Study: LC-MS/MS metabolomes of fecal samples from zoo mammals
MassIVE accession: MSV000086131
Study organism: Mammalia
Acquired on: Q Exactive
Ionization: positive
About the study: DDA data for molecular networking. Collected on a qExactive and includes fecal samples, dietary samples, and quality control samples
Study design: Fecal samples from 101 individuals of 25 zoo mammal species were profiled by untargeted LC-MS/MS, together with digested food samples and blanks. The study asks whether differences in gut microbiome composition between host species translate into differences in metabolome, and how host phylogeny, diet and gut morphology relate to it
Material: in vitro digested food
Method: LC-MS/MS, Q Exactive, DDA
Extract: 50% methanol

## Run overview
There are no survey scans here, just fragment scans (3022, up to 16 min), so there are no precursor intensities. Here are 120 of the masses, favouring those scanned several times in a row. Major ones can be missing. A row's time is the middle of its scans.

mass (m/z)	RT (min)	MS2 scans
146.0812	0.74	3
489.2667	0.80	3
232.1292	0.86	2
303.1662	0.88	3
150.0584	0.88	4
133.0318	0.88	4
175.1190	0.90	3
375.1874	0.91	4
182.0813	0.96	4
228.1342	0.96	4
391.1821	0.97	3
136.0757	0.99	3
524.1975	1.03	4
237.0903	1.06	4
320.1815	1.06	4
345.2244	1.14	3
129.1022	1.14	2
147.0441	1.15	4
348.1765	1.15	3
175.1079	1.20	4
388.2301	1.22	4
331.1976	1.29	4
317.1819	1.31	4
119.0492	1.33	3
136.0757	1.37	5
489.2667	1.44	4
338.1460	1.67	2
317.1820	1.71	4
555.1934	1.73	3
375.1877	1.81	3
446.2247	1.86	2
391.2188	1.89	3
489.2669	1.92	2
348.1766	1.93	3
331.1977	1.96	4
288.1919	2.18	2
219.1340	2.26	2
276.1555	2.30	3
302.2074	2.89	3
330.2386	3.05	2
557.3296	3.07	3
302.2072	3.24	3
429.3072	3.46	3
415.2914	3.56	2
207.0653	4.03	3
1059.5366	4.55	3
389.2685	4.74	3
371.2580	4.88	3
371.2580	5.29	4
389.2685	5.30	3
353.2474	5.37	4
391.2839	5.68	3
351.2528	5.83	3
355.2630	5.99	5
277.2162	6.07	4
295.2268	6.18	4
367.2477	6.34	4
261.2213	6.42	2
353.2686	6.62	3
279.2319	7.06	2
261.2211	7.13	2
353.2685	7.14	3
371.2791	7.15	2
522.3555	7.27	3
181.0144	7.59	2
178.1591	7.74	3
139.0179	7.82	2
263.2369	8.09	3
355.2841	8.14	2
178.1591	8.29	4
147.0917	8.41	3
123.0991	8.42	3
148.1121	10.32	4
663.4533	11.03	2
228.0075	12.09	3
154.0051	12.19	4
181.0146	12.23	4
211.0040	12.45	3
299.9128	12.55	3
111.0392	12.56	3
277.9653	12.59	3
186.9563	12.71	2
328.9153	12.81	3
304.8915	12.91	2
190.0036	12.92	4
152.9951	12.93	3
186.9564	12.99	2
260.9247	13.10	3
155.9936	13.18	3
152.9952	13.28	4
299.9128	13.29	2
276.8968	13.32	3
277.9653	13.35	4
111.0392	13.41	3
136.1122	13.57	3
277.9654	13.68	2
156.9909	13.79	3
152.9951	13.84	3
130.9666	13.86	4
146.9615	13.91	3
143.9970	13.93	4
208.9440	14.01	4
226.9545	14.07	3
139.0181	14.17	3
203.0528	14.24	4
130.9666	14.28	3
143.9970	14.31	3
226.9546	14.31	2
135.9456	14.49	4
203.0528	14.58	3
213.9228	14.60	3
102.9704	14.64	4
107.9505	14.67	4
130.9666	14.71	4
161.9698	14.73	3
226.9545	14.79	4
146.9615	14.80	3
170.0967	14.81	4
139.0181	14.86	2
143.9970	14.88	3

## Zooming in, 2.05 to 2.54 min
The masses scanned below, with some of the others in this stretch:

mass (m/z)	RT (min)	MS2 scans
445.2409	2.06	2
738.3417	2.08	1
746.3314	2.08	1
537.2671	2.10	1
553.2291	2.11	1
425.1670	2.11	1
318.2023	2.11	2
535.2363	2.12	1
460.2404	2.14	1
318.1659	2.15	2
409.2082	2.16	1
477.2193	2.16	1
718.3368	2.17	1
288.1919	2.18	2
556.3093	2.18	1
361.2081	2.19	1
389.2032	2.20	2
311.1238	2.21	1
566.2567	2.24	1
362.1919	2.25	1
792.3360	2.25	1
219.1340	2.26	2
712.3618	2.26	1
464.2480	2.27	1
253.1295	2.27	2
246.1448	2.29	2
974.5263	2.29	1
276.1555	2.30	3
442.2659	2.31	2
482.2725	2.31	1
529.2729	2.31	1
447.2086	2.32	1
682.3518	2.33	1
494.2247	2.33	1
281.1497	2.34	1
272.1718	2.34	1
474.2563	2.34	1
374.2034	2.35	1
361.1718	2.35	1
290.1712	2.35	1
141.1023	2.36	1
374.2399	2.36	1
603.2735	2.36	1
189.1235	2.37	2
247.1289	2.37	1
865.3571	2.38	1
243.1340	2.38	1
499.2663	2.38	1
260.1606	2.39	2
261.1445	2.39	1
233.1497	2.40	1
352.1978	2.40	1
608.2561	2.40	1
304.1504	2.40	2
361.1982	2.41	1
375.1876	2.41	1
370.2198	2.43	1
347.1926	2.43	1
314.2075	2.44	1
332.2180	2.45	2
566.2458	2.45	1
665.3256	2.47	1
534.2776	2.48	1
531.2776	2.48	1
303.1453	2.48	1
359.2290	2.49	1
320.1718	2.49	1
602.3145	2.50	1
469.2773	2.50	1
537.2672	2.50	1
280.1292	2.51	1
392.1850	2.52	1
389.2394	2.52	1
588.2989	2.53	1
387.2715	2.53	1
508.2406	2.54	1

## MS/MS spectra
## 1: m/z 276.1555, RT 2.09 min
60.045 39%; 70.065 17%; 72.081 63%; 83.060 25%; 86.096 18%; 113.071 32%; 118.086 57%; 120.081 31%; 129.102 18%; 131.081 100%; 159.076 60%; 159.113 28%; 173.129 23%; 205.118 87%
Likely formula C11H21N3O5 ([M+H]+, ion C11H22N3O5+). Confidence 0.97. Likely class: Carboxylic acids and derivatives.
Ranked candidates for C11H21N3O5 [M+H]+: 0.41 Ser-Ala-Val, CC(NC(=O)C(N)CO)C(=O)NC(C(=O)O)C(C)C | 0.03 Ala-Ser-Val, CC(N)C(=O)NC(CO)C(=O)NC(C(=O)O)C(C)C | 0.56 other
Peak assignments: 60.045 = C2H6NO+ | 70.065 = C4H8N+ | 72.081 = C4H10N+ | 83.060 = C4H7N2+ | 86.096 = C5H12N+ | 113.071 = C5H9N2O+ | 118.086 = C5H12NO2+ | 120.081 = C8H10N+ | 129.102 = C6H13N2O+ | 131.081 = C5H11N2O2+ | 159.076 = C6H11N2O3+ | 159.113 = C7H15N2O2+ | 173.129 = C8H17N2O2+ | 205.118 = C8H17N2O4+ (loss of C3H5NO)

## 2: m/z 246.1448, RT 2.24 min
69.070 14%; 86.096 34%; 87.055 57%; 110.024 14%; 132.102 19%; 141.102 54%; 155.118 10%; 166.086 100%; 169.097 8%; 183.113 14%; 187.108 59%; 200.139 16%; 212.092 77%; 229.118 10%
Likely formula C10H19N3O4 ([M+H]+, ion C10H20N3O4+). Confidence 0.99. Likely class: Carboxylic acids and derivatives.
Ranked candidates for C10H19N3O4 [M+H]+: 0.18 Asparaginyl-Isoleucine, CCC(C)C(NC(=O)C(N)CC(N)=O)C(=O)O | 0.04 Asn-Leu, CC(C)CC(NC(=O)C(N)CC(N)=O)C(=O)O | 0.78 other
Peak assignments: 69.070 = C5H9+ | 86.096 = C5H12N+ | 87.055 = C3H7N2O+ | 110.024 = C5H4NO2+ | 132.102 = C6H14NO2+ | 141.102 = C7H13N2O+ | 155.118 = C8H15N2O+ (loss of C2H5NO3) | 166.086 = C9H12NO2+ | 169.097 = C8H13N2O2+ (loss of C2H7NO2) | 183.113 = C9H15N2O2+ (loss of CH5NO2) | 187.108 = C8H15N2O3+ (loss of C2H5NO) | 200.139 = C9H18N3O2+ (loss of CH2O2) | 229.118 = C10H17N2O4+ (loss of NH3)

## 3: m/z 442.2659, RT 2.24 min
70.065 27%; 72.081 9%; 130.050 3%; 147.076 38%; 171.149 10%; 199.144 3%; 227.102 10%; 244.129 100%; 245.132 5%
Likely formula C20H35N5O6 ([M+H]+, ion C20H36N5O6+). Confidence 0.99.
Ranked candidates for C20H35N5O6 [M+H]+: 0.17 CC(C)C(N)C(=O)NC(C(=O)N1CCCC1C(=O)NC(CCC(N)=O)C(=O)O)C(C)C (in silico) | 0.03 CCC(C)C(NC(=O)C(C)(C)N)C(=O)N1CCCC1C(=O)NC(CCC(N)=O)C(=O)O (in silico) | 0.80 other
Peak assignments: 70.065 = C4H8N+ | 72.081 = C4H10N+ | 147.076 = C5H11N2O3+ | 171.149 = C9H19N2O+ | 227.102 = C10H15N2O4+ | 244.129 = C10H18N3O4+

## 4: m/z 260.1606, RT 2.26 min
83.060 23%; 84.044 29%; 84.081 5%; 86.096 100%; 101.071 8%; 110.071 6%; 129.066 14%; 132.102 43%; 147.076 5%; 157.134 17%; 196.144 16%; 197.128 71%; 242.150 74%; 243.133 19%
Likely formula C11H21N3O4 ([M+H]+, ion C11H22N3O4+). Confidence 0.98. Likely class: Carboxylic acids and derivatives.
Ranked candidates for C11H21N3O4 [M+H]+: 0.10 Gln-Ile, CCC(C)C(NC(=O)C(N)CCC(N)=O)C(=O)O | 0.06 Gln-Leu, CC(C)CC(NC(=O)C(N)CCC(N)=O)C(=O)O | 0.84 other
Peak assignments: 83.060 = C4H7N2+ | 84.044 = C4H6NO+ | 84.081 = C5H10N+ | 86.096 = C5H12N+ | 101.071 = C4H9N2O+ | 110.071 = C5H8N3+ | 129.066 = C5H9N2O2+ | 132.102 = C6H14NO2+ | 147.076 = C5H11N2O3+ | 157.134 = C8H17N2O+ | 196.144 = C10H18N3O+ (loss of CH2O2 + H2O) | 197.128 = C10H17N2O2+ (loss of CH5NO2) | 242.150 = C11H20N3O3+ (loss of H2O) | 243.133 = C11H19N2O4+ (loss of NH3)

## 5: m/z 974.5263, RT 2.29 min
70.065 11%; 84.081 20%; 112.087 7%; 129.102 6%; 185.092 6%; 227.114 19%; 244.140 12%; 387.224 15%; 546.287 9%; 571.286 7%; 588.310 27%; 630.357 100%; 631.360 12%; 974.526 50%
Low-mass fragments fit 129.102 C6H13N2O+, 112.087 C5H10N3+, 84.081 C5H10N+. Commonly read as 84.081 (lysine or pipecolate immonium), though other structures fit.

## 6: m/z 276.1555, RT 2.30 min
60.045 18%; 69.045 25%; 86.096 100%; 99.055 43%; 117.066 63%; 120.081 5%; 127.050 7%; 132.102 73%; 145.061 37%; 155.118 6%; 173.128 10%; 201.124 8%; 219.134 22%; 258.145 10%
Likely formula C11H21N3O5 ([M+H]+, ion C11H22N3O5+). Confidence 1.00. Likely class: Carboxylic acids and derivatives.
Ranked candidates for C11H21N3O5 [M+H]+: 0.41 Gly-Ser-Leu, CC(C)CC(NC(=O)C(CO)NC(=O)CN)C(=O)O | 0.06 Gly-Ser-Ile, CCC(C)C(NC(=O)C(CO)NC(=O)CN)C(=O)O | 0.53 other
Peak assignments: 60.045 = C2H6NO+ | 69.045 = C3H5N2+ | 86.096 = C5H12N+ | 99.055 = C4H7N2O+ | 117.066 = C4H9N2O2+ | 120.081 = C8H10N+ | 127.050 = C5H7N2O2+ | 132.102 = C6H14NO2+ | 145.061 = C5H9N2O3+ | 155.118 = C8H15N2O+ | 173.128 = C8H17N2O2+ | 201.124 = C9H17N2O3+ (loss of C2H5NO2) | 219.134 = C9H19N2O4+ (loss of C2H3NO) | 258.145 = C11H20N3O4+ (loss of H2O)

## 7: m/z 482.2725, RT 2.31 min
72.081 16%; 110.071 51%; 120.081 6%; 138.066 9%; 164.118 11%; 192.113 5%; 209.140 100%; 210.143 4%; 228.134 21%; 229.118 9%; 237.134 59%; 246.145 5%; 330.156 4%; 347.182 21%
Likely formula C21H35N7O6 ([M+H]+, ion C21H36N7O6+). Confidence 0.94. Likely class: Polypeptides.
Peak assignments: 72.081 = C4H10N+ | 110.071 = C5H8N3+ | 120.081 = C8H10N+ | 138.066 = C6H8N3O+ | 164.118 = C9H14N3+ | 192.113 = C10H14N3O+ | 209.140 = C10H17N4O+ | 228.134 = C10H18N3O3+ | 229.118 = C10H17N2O4+ | 237.134 = C11H17N4O2+ | 246.145 = C10H20N3O4+ | 347.182 = C16H23N6O3+

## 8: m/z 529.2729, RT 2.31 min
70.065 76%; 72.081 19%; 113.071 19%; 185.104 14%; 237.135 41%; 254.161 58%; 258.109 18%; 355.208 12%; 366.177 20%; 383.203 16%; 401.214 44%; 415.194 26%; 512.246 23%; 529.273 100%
Tentative composition C21H37N8O8+. Confidence 0.76.
Peak assignments: 70.065 = C4H8N+ | 72.081 = C4H10N+ | 113.071 = C5H9N2O+ | 185.104 = C7H13N4O2+ | 237.135 = C11H17N4O2+ | 254.161 = C11H20N5O2+ | 258.109 = C10H16N3O5+ | 366.177 = C16H24N5O5+ | 383.203 = C16H27N6O5+ | 401.214 = C16H29N6O6+ | 415.194 = C16H27N6O7+ | 512.246 = C21H34N7O8+ (loss of NH3) | 529.273 = C21H37N8O8+ (precursor)

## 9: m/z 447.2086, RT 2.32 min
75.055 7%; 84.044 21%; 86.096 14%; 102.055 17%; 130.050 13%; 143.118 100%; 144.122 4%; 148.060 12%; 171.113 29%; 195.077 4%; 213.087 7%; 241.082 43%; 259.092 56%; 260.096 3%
Likely formula C18H30N4O9 ([M+H]+, ion C18H31N4O9+). Confidence 0.99.
Ranked candidates for C18H30N4O9 [M+H]+: 0.09 CCC(C)C(NC(=O)CN)C(=O)NC(CCC(=O)O)C(=O)NC(CCC(=O)O)C(=O)O (in silico) | 0.04 CC(C)CC(NC(=O)CN)C(=O)NC(CCC(=O)O)C(=O)NC(CCC(=O)O)C(=O)O (in silico) | 0.87 other
Peak assignments: 75.055 = C2H7N2O+ | 84.044 = C4H6NO+ | 86.096 = C5H12N+ | 102.055 = C4H8NO2+ | 130.050 = C5H8NO3+ | 143.118 = C7H15N2O+ | 148.060 = C5H10NO4+ | 171.113 = C8H15N2O2+ | 213.087 = C9H13N2O4+ | 241.082 = C10H13N2O5+ | 259.092 = C10H15N2O6+

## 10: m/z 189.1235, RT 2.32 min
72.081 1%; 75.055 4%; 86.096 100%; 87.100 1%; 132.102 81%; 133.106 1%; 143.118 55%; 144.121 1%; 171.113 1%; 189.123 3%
Likely formula C8H16N2O3 ([M+H]+, ion C8H17N2O3+). Confidence 0.98. Likely class: Carboxylic acids and derivatives.
Ranked candidates for C8H16N2O3 [M+H]+: 0.16 Gly-Ile, CCC(C)C(NC(=O)CN)C(=O)O | 0.12 Gly-Leu, CC(C)CC(NC(=O)CN)C(=O)O | 0.72 other
Peak assignments: 86.096 = C5H12N+ | 132.102 = C6H14NO2+ (loss of C2H3NO) | 143.118 = C7H15N2O+ (loss of CH2O2) | 189.123 = C8H17N2O3+ (precursor)

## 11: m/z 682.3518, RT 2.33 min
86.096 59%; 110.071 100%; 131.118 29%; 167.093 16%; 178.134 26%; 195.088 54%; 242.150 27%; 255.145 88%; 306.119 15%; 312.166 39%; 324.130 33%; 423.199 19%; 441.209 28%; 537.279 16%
Likely formula C29H47N9O10 ([M+H]+, ion C29H48N9O10+). Confidence 0.71.
Ranked candidates for C29H47N9O10 [M+H]+: 0.09 CC(C)CC(N)C(=O)NC(CCC(N)=O)C(=O)NC(CCC(=O)O)C(=O)NC(Cc1cnc[nH]1)C(=O)NCC(=O)NC(C(=O)O)C(C)C (in silico) | 0.04 CC(C)CC(N)C(=O)NC(CCC(=O)O)C(=O)NCC(=O)NC(Cc1cnc[nH]1)C(=O)NC(CC(N)=O)C(=O)NC(CC(C)C)C(=O)O (in silico) | 0.87 other
Peak assignments: 86.096 = C5H12N+ | 110.071 = C5H8N3+ | 131.118 = C6H15N2O+ | 167.093 = C7H11N4O+ | 178.134 = C10H16N3+ | 195.088 = C8H11N4O2+ | 242.150 = C11H20N3O3+ | 255.145 = C11H19N4O3+ | 441.209 = C18H29N6O7+ | 537.279 = C23H37N8O7+

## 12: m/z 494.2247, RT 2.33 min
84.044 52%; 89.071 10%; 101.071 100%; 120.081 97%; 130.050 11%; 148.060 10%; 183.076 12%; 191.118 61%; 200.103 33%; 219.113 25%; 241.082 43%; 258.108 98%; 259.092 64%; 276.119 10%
Tentative composition C22H32N5O8+. Confidence 0.79.
Ranked candidates for C22H31N5O8 [M+H]+: 0.04 CC(N)C(=O)NC(Cc1ccccc1)C(=O)NC(CCC(N)=O)C(=O)NC(CCC(=O)O)C(=O)O (in silico) | 0.03 CC(NC(=O)CN)C(=O)NC(C)C(=O)NC(Cc1ccccc1)C(=O)NC(CCC(=O)O)C(=O)O (in silico) | 0.03 CC(NC(=O)C(N)Cc1ccccc1)C(=O)NC(CCC(N)=O)C(=O)NC(CCC(=O)O)C(=O)O (in silico) | 0.90 other
Peak assignments: 84.044 = C4H6NO+ | 89.071 = C3H9N2O+ | 101.071 = C4H9N2O+ | 120.081 = C8H10N+ | 130.050 = C5H8NO3+ | 148.060 = C5H10NO4+ | 183.076 = C8H11N2O3+ | 191.118 = C11H15N2O+ | 200.103 = C8H14N3O3+ | 219.113 = C12H15N2O2+ | 241.082 = C10H13N2O5+ | 258.108 = C10H16N3O5+ | 259.092 = C10H15N2O6+ | 276.119 = C10H18N3O6+

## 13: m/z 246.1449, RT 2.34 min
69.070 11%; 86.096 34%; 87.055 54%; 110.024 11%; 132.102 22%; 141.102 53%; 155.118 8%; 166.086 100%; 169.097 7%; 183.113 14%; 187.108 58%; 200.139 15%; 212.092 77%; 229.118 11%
The ion is C10H20N3O4+. Confidence 1.00. Likely class: Carboxylic acids and derivatives.
Peak assignments: 69.070 = C5H9+ | 86.096 = C5H12N+ | 87.055 = C3H7N2O+ | 110.024 = C5H4NO2+ | 132.102 = C6H14NO2+ | 141.102 = C7H13N2O+ | 155.118 = C8H15N2O+ (loss of C2H5NO3) | 166.086 = C9H12NO2+ | 169.097 = C8H13N2O2+ (loss of C2H7NO2) | 183.113 = C9H15N2O2+ (loss of CH5NO2) | 187.108 = C8H15N2O3+ (loss of C2H5NO) | 200.139 = C9H18N3O2+ (loss of CH2O2) | 229.118 = C10H17N2O4+ (loss of NH3)

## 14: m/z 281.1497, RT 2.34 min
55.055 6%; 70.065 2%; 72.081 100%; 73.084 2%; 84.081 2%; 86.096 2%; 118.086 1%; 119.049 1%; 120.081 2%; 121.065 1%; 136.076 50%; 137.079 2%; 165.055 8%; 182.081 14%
Level 2: Val-Tyr | C14H20N2O4 | [M+H]+ | CC(C)C(N)C(=O)NC(Cc1ccc(O)cc1)C(=O)O. Belongs to Carboxylic acids and derivatives.
Peak assignments: 55.055 = C4H7+ | 72.081 = C4H10N+ valine immonium | 119.049 = C8H7O+ | 136.076 = C8H10NO+ tyrosine immonium | 165.055 = C9H9O3+ (*C(Cc1ccc(O)cc1)C(=O)O) | 182.081 = C9H12NO3+ (*NC(Cc1ccc(O)cc1)C(=O)O)

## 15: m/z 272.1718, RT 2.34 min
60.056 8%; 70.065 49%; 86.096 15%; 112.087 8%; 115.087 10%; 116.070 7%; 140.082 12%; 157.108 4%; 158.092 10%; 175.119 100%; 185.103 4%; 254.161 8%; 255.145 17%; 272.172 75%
C11H21N5O3, [M+H]+: Prolylarginine or an isomer (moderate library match). N=C(N)NCCCC(NC(=O)C1CCCN1)C(=O)O. Compound class: Carboxylic acids and derivatives.
Peak assignments: 70.065 = C4H8N+ | 112.087 = C5H10N3+ | 115.087 = C5H11N2O+ | 116.070 = C5H10NO2+ | 140.082 = C6H10N3O+ | 157.108 = C6H13N4O+ | 158.092 = C6H12N3O2+ | 175.119 = C6H15N4O2+ (loss of C5H7NO) | 254.161 = C11H20N5O2+ (loss of H2O) | 255.145 = C11H19N4O3+ (loss of NH3) | 272.172 = C11H22N5O3+ (precursor)

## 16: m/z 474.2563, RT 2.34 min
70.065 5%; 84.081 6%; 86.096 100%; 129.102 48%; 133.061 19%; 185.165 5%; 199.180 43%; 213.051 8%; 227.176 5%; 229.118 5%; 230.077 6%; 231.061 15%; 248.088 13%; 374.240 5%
Likely formula C20H35N5O8 ([M+H]+, ion C20H36N5O8+). Confidence 0.77.
Ranked candidates for C20H35N5O8 [M+H]+: 0.04 CCC(C)C(NC(=O)C(N)CC(C)C)C(=O)NC(CC(=O)O)C(=O)NC(CC(N)=O)C(=O)O (in silico) | 0.03 CCC(C)C(N)C(=O)NC(C(=O)NC(CC(=O)O)C(=O)NC(CC(N)=O)C(=O)O)C(C)CC (in silico) | 0.03 CC(C)CC(N)C(=O)NC(CC(C)C)C(=O)NC(CC(=O)O)C(=O)NC(CC(N)=O)C(=O)O (in silico) | 0.90 other
Peak assignments: 70.065 = C4H8N+ | 84.081 = C5H10N+ | 86.096 = C5H12N+ | 129.102 = C6H13N2O+ | 133.061 = C4H9N2O3+ | 185.165 = C10H21N2O+ | 199.180 = C11H23N2O+ | 213.051 = C8H9N2O5+ | 227.176 = C12H23N2O2+ | 229.118 = C10H17N2O4+ | 230.077 = C8H12N3O5+ | 231.061 = C8H11N2O6+ | 248.088 = C8H14N3O6+ | 374.240 = C16H32N5O5+

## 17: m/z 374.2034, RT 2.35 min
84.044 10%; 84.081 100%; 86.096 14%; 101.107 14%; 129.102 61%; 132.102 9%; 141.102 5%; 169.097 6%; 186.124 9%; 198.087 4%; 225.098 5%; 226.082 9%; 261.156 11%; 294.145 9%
Likely formula C15H27N5O6 ([M+H]+, ion C15H28N5O6+). Confidence 0.97.
Peak assignments: 84.044 = C4H6NO+ | 84.081 = C5H10N+ | 86.096 = C5H12N+ | 101.107 = C5H13N2+ | 129.102 = C6H13N2O+ | 132.102 = C6H14NO2+ | 141.102 = C7H13N2O+ | 169.097 = C8H13N2O2+ | 186.124 = C8H16N3O2+ | 225.098 = C9H13N4O3+ | 226.082 = C9H12N3O4+ | 261.156 = C10H21N4O4+ | 294.145 = C14H20N3O4+

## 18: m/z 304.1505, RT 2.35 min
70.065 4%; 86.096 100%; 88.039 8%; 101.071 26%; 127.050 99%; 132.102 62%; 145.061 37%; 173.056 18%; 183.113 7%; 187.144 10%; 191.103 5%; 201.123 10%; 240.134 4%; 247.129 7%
Likely formula C12H21N3O6 ([M+H]+, ion C12H22N3O6+). Confidence 0.99.
Ranked candidates for C12H21N3O6 [M+H]+: 0.11 Gly-Asp-Leu, CC(C)CC(NC(=O)C(CC(=O)O)NC(=O)CN)C(=O)O | 0.11 Gly-Asp-Ile, CCC(C)C(NC(=O)C(CC(=O)O)NC(=O)CN)C(=O)O | 0.78 other
Peak assignments: 70.065 = C4H8N+ | 86.096 = C5H12N+ | 88.039 = C3H6NO2+ | 101.071 = C4H9N2O+ | 127.050 = C5H7N2O2+ | 132.102 = C6H14NO2+ | 145.061 = C5H9N2O3+ | 173.056 = C6H9N2O4+ | 183.113 = C9H15N2O2+ | 187.144 = C9H19N2O2+ | 191.103 = C7H15N2O4+ | 201.123 = C9H17N2O3+ | 240.134 = C11H18N3O3+ (loss of CH2O2 + H2O) | 247.129 = C10H19N2O5+ (loss of C2H3NO)

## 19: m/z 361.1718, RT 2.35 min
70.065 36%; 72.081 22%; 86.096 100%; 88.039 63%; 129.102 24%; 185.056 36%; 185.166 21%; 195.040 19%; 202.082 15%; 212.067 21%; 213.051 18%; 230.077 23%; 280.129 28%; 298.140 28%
Tentatively Asn-Asp-Ile, CCC(C)C(NC(=O)C(CC(=O)O)NC(=O)C(N)CC(N)=O)C(=O)O or a related isomer (C14H24N4O7, [M+H]+). Confidence 0.51. Likely class: Polypeptides.
Ranked candidates for C14H24N4O7 [M+H]+: 0.31 Asn-Asp-Ile, CCC(C)C(NC(=O)C(CC(=O)O)NC(=O)C(N)CC(N)=O)C(=O)O | 0.06 Asn-Asp-Leu, CC(C)CC(NC(=O)C(CC(=O)O)NC(=O)C(N)CC(N)=O)C(=O)O | 0.63 other
Peak assignments: 70.065 = C4H8N+ | 72.081 = C4H10N+ | 86.096 = C5H12N+ | 88.039 = C3H6NO2+ | 129.102 = C6H13N2O+ | 185.056 = C7H9N2O4+ | 195.040 = C8H7N2O4+ | 202.082 = C7H12N3O4+ | 212.067 = C8H10N3O4+ | 213.051 = C8H9N2O5+ | 230.077 = C8H12N3O5+ | 280.129 = C13H18N3O4+ | 298.140 = C13H20N3O5+ (loss of CH5NO2)

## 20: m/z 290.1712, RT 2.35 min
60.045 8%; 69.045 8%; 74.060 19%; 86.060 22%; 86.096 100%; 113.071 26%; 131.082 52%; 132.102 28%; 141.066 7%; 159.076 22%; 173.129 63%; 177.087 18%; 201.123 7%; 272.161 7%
Level 3: related to the [M+H]+ ion of Ser-Ile, CCC(C)C(NC(=O)C(N)CO)C(=O)O, with +C3H5NO (+71.0371 Da). Ion C12H24N3O5+, neutral C12H23N3O5. Treat the relationship as a lead only.
Peak assignments: 60.045 = C2H6NO+ | 74.060 = C3H8NO+ | 86.096 = C5H12N+ | 131.082 = C5H11N2O2+ | 132.102 = C6H14NO2+ | 159.076 = C6H11N2O3+ | 173.129 = C8H17N2O2+ | 201.123 = C9H17N2O3+ (loss of C3H7NO2) | 272.161 = C12H22N3O4+ (loss of H2O)

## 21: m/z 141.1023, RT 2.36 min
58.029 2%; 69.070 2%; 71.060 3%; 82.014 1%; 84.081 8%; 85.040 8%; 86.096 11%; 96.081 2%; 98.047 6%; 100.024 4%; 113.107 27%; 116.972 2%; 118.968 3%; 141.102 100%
The ion is C7H13N2O+. Possibly formed in the source. Confidence 0.99.
Peak assignments: 58.029 = C2H4NO+ (loss of C5H9N) | 69.070 = C5H9+ (loss of C2H4N2O) | 71.060 = C3H7N2+ (loss of C4H6O) | 84.081 = C5H10N+ (loss of C2H3NO) | 85.040 = C3H5N2O+ (loss of C4H8) | 86.096 = C5H12N+ (loss of C2HNO) | 96.081 = C6H10N+ (loss of CH3NO) | 113.107 = C6H13N2+ (loss of CO) | 141.102 = C7H13N2O+ (precursor)

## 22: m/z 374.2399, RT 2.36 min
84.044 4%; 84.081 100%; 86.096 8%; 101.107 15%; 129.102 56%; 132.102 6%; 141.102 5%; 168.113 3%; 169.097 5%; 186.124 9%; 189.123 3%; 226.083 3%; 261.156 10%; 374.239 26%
Likely formula C16H31N5O5 ([M+H]+, ion C16H32N5O5+). Confidence 0.95. Likely class: Polypeptides.
Ranked candidates for C16H31N5O5 [M+H]+: 0.15 CC(C)CC(NC(=O)CNC(=O)C(N)CCCCN)C(=O)NCC(=O)O (in silico) | 0.85 other
Peak assignments: 84.081 = C5H10N+ | 86.096 = C5H12N+ | 101.107 = C5H13N2+ | 129.102 = C6H13N2O+ | 132.102 = C6H14NO2+ | 141.102 = C7H13N2O+ | 169.097 = C8H13N2O2+ | 186.124 = C8H16N3O2+ | 261.156 = C10H21N4O4+ | 374.239 = C16H32N5O5+ (precursor)

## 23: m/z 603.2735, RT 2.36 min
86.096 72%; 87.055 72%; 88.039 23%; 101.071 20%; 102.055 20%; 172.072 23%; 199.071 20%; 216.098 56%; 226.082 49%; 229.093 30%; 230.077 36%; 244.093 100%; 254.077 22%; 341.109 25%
Tentative composition C23H39N8O11+. Confidence 0.53.
Peak assignments: 86.096 = C5H12N+ | 87.055 = C3H7N2O+ | 88.039 = C3H6NO2+ | 101.071 = C4H9N2O+ | 102.055 = C4H8NO2+ | 172.072 = C6H10N3O3+ | 199.071 = C8H11N2O4+ | 216.098 = C8H14N3O4+ | 226.082 = C9H12N3O4+ | 229.093 = C8H13N4O4+ | 230.077 = C8H12N3O5+ | 244.093 = C9H14N3O5+ | 254.077 = C10H12N3O5+

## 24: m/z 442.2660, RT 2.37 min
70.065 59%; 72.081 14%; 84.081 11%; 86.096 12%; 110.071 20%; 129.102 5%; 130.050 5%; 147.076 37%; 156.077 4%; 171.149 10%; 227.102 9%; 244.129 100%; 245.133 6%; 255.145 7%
Likely formula C20H35N5O6 ([M+H]+, ion C20H36N5O6+). Confidence 0.96.
Ranked candidates for C20H35N5O6 [M+H]+: 0.17 CC(C)C(N)C(=O)NC(C(=O)N1CCCC1C(=O)NC(CCC(N)=O)C(=O)O)C(C)C (in silico) | 0.83 other
Peak assignments: 70.065 = C4H8N+ | 72.081 = C4H10N+ | 84.081 = C5H10N+ | 86.096 = C5H12N+ | 110.071 = C5H8N3+ | 129.102 = C6H13N2O+ | 130.050 = C5H8NO3+ | 147.076 = C5H11N2O3+ | 156.077 = C6H10N3O2+ | 171.149 = C9H19N2O+ | 227.102 = C10H15N2O4+ | 244.129 = C10H18N3O4+ | 255.145 = C11H19N4O3+

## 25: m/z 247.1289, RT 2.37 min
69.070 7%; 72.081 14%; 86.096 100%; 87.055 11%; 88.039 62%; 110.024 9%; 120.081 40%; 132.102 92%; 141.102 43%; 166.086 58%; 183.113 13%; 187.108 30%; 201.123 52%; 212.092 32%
Tentatively aspartylleucine, CC(C)CC(NC(=O)C(N)CC(=O)O)C(=O)O or a related isomer (C10H18N2O5, [M+H]+). Confidence 0.65. Likely class: Carboxylic acids and derivatives.
Peak assignments: 69.070 = C5H9+ | 72.081 = C4H10N+ | 86.096 = C5H12N+ | 87.055 = C3H7N2O+ | 88.039 = C3H6NO2+ | 110.024 = C5H4NO2+ | 120.081 = C8H10N+ | 132.102 = C6H14NO2+ | 141.102 = C7H13N2O+ | 166.086 = C9H12NO2+ | 183.113 = C9H15N2O2+ (loss of CH2O2 + H2O) | 187.108 = C8H15N2O3+ (loss of C2H4O2) | 201.123 = C9H17N2O3+ (loss of CH2O2) | 212.092 = C10H14NO4+ (loss of H2O + NH3)

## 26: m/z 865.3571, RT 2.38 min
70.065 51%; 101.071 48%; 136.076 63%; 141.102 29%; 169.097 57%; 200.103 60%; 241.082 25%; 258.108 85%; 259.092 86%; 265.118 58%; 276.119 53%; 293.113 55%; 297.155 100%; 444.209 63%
Low-mass fragments fit 169.097 C8H13N2O2+, 141.102 C7H13N2O+, 136.076 C8H10NO+, 101.071 C4H9N2O+, 70.065 C4H8N+. Commonly read as 136.076 (tyrosine immonium), 70.065 (proline immonium), though other structures fit.

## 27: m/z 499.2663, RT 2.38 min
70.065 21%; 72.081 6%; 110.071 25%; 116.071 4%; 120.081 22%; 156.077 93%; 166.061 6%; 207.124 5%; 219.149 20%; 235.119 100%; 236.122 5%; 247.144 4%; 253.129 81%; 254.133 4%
The ion is C25H35N6O5+. Confidence 1.00.
Peak assignments: 70.065 = C4H8N+ | 72.081 = C4H10N+ | 110.071 = C5H8N3+ | 116.071 = C5H10NO2+ | 120.081 = C8H10N+ | 156.077 = C6H10N3O2+ | 166.061 = C7H8N3O2+ | 207.124 = C10H15N4O+ | 219.149 = C13H19N2O+ | 235.119 = C11H15N4O2+ | 253.129 = C11H17N4O3+

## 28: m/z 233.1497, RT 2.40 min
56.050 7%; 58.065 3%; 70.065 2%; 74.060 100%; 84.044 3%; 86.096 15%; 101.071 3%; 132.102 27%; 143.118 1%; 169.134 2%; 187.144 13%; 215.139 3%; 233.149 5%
Likely formula C10H20N2O4 ([M+H]+, ion C10H21N2O4+). Confidence 0.99. Likely class: Carboxylic acids and derivatives.
Peak assignments: 56.050 = C3H6N+ | 74.060 = C3H8NO+ | 86.096 = C5H12N+ | 132.102 = C6H14NO2+ | 187.144 = C9H19N2O2+ (loss of CH2O2) | 233.149 = C10H21N2O4+ (precursor)

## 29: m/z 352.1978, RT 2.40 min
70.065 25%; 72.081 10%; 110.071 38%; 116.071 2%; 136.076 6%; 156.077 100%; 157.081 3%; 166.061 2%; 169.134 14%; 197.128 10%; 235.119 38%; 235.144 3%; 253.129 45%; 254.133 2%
Tentatively CC(C)C(N)C(=O)N1CCCC1C(=O)NC(Cc1cnc[nH]1)C(=O)O or a related isomer (C16H25N5O4, [M+H]+). Confidence 0.52.
Ranked candidates for C16H25N5O4 [M+H]+: 0.36 CC(C)C(N)C(=O)N1CCCC1C(=O)NC(Cc1cnc[nH]1)C(=O)O | 0.64 other
Peak assignments: 70.065 = C4H8N+ | 72.081 = C4H10N+ | 110.071 = C5H8N3+ | 136.076 = C8H10NO+ | 156.077 = C6H10N3O2+ | 169.134 = C9H17N2O+ | 197.128 = C10H17N2O2+ | 235.119 = C11H15N4O2+ | 253.129 = C11H17N4O3+ (loss of C5H9NO)

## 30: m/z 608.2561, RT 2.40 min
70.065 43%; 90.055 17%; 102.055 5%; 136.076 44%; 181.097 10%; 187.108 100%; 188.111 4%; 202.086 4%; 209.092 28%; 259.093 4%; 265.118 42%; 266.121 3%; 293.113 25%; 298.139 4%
Low-mass fragments fit 136.076 C8H10NO+, 102.055 C4H8NO2+, 90.055 C3H8NO2+, 70.065 C4H8N+. Commonly read as 136.076 (tyrosine immonium), 70.065 (proline immonium), though other structures fit.

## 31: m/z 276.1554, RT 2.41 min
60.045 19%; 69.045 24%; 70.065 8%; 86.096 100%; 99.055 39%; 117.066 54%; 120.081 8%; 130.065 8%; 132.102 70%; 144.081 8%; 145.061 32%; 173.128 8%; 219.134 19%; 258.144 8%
Likely formula C11H21N3O5 ([M+H]+, ion C11H22N3O5+). Confidence 1.00. Likely class: Carboxylic acids and derivatives.
Ranked candidates for C11H21N3O5 [M+H]+: 0.41 Gly-Ser-Leu, CC(C)CC(NC(=O)C(CO)NC(=O)CN)C(=O)O | 0.06 Gly-Ser-Ile, CCC(C)C(NC(=O)C(CO)NC(=O)CN)C(=O)O | 0.53 other
Peak assignments: 60.045 = C2H6NO+ | 69.045 = C3H5N2+ | 70.065 = C4H8N+ | 86.096 = C5H12N+ | 99.055 = C4H7N2O+ | 117.066 = C4H9N2O2+ | 120.081 = C8H10N+ | 130.065 = C9H8N+ | 132.102 = C6H14NO2+ | 144.081 = C10H10N+ | 145.061 = C5H9N2O3+ | 173.128 = C8H17N2O2+ | 219.134 = C9H19N2O4+ (loss of C2H3NO) | 258.144 = C11H20N3O4+ (loss of H2O)

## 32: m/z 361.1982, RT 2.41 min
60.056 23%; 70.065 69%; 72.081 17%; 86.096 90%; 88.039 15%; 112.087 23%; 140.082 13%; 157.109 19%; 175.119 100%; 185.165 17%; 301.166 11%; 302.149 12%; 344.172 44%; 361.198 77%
Likely formula C17H24N6O3 ([M+H]+, ion C17H25N6O3+). Confidence 0.93. Likely class: Carboxylic acids and derivatives.
Ranked candidates for C17H24N6O3 [M+H]+: 0.19 N=C(N)NCCCC(N)C(=O)NC(Cc1c[nH]c2ccccc12)C(=O)O | 0.81 other
Peak assignments: 70.065 = C4H8N+ | 72.081 = C4H10N+ | 86.096 = C5H12N+ | 88.039 = C3H6NO2+ | 112.087 = C5H10N3+ | 140.082 = C6H10N3O+ | 157.109 = C6H13N4O+ | 175.119 = C6H15N4O2+ | 185.165 = C10H21N2O+ | 301.166 = C16H21N4O2+ (loss of CH4N2O) | 302.149 = C16H20N3O3+ (loss of CH5N3) | 344.172 = C17H22N5O3+ (loss of NH3) | 361.198 = C17H25N6O3+ (precursor)

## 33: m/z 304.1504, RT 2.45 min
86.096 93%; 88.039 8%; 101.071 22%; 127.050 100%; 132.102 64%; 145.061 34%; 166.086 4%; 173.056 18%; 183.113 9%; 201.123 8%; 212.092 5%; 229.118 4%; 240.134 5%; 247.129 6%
Likely formula C12H21N3O6 ([M+H]+, ion C12H22N3O6+). Confidence 0.98.
Ranked candidates for C12H21N3O6 [M+H]+: 0.11 Gly-Asp-Leu, CC(C)CC(NC(=O)C(CC(=O)O)NC(=O)CN)C(=O)O | 0.11 Gly-Asp-Ile, CCC(C)C(NC(=O)C(CC(=O)O)NC(=O)CN)C(=O)O | 0.78 other
Peak assignments: 86.096 = C5H12N+ | 88.039 = C3H6NO2+ | 101.071 = C4H9N2O+ | 127.050 = C5H7N2O2+ | 132.102 = C6H14NO2+ | 145.061 = C5H9N2O3+ | 173.056 = C6H9N2O4+ | 183.113 = C9H15N2O2+ | 201.123 = C9H17N2O3+ | 212.092 = C10H14NO4+ (loss of C2H8N2O2) | 240.134 = C11H18N3O3+ (loss of CH2O2 + H2O) | 247.129 = C10H19N2O5+ (loss of C2H3NO)

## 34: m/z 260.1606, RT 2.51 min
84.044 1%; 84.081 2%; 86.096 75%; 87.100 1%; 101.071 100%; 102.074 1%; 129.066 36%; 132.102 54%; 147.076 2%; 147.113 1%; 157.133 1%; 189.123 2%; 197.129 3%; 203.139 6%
Likely formula C11H21N3O4 ([M+H]+, ion C11H22N3O4+). Confidence 1.00. Likely class: Carboxylic acids and derivatives.
Peak assignments: 86.096 = C5H12N+ | 101.071 = C4H9N2O+ | 129.066 = C5H9N2O2+ | 132.102 = C6H14NO2+ | 203.139 = C9H19N2O3+ (loss of C2H3NO)

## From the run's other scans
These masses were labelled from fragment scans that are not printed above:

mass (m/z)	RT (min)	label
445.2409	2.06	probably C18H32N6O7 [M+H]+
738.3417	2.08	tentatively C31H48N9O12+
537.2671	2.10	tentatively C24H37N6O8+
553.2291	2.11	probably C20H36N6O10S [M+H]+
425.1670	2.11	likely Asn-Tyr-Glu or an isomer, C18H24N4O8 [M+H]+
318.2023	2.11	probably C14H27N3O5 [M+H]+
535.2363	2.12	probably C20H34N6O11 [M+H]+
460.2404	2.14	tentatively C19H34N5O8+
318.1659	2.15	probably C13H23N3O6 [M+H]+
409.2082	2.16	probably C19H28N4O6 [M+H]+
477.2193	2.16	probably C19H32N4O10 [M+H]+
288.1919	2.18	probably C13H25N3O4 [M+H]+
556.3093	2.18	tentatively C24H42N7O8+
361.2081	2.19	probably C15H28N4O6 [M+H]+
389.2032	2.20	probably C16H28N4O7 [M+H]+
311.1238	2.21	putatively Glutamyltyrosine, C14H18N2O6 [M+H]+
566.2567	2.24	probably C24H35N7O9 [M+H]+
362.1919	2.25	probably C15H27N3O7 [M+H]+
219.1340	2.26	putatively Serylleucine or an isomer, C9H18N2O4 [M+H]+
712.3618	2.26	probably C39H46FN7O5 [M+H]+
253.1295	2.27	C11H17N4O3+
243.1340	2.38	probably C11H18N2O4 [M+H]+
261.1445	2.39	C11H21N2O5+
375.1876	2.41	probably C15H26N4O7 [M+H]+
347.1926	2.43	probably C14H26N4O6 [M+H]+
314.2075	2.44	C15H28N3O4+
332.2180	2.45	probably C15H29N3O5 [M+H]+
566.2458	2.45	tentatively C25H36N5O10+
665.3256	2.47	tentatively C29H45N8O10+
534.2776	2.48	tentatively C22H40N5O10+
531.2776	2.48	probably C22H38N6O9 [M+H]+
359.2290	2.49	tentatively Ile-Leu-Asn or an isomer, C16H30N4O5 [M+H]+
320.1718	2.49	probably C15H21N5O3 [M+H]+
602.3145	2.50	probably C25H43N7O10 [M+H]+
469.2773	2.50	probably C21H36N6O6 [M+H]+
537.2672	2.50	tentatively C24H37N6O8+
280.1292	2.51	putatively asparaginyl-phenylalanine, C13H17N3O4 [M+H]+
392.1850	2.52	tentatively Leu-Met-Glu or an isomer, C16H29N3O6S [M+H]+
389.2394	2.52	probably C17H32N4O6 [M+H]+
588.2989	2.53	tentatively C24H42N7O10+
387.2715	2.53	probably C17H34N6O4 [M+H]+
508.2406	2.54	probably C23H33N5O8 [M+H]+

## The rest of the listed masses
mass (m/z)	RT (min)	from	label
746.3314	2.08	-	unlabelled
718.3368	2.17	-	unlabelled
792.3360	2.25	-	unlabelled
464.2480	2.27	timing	probably [M+Na]+ of the molecule that gives 442.2659 (C20H35N5O6)
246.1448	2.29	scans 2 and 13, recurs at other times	probably C10H19N3O4 [M+H]+ (perhaps background, or a peak's tail)
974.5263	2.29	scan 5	unlabelled
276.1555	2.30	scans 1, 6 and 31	probably C11H21N3O5 [M+H]+
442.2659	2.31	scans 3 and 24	probably C20H35N5O6 [M+H]+
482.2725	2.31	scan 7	probably C21H35N7O6 [M+H]+
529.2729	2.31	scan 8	tentatively C21H37N8O8+
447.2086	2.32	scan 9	probably C18H30N4O9 [M+H]+
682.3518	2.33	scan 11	probably C29H47N9O10 [M+H]+
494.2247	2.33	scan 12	tentatively C22H32N5O8+
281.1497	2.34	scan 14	putatively Val-Tyr, C14H20N2O4 [M+H]+
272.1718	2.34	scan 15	tentatively Prolylarginine or an isomer, C11H21N5O3 [M+H]+
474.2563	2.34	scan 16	probably C20H35N5O8 [M+H]+
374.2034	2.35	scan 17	probably C15H27N5O6 [M+H]+
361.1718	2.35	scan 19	tentatively Asn-Asp-Ile or an isomer, C14H24N4O7 [M+H]+
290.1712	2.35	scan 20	probably C12H23N3O5 [M+H]+
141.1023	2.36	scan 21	C7H13N2O+
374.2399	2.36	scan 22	probably C16H31N5O5 [M+H]+
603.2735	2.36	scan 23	tentatively C23H39N8O11+
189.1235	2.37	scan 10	probably C8H16N2O3 [M+H]+
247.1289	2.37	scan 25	tentatively aspartylleucine or an isomer, C10H18N2O5 [M+H]+
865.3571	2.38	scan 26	unlabelled
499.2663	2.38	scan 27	C25H35N6O5+
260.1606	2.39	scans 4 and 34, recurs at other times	probably C11H21N3O4 [M+H]+ (perhaps background, or a peak's tail)
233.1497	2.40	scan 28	probably C10H20N2O4 [M+H]+
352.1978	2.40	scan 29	tentatively CC(C)C(N)C(=O)N1CCCC1C(=O)NC(Cc1cnc[nH]1)C(=O)O or an isomer, C16H25N5O4 [M+H]+
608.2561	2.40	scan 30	unlabelled
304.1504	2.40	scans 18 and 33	probably C12H21N3O6 [M+H]+
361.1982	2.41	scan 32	probably C17H24N6O3 [M+H]+
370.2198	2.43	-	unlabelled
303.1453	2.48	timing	probably [M+H-NH3]+ of the molecule that gives 320.1718 (C15H21N5O3)

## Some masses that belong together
- At 2.31 min, 2 masses probably come from one molecule, C20H35N5O6: 442.2659 [M+H]+ and 464.2480 [M+Na]+.
- At 2.49 min, 2 masses probably come from one molecule, C15H21N5O3: 320.1718 [M+H]+ and 303.1453 [M+H-NH3]+.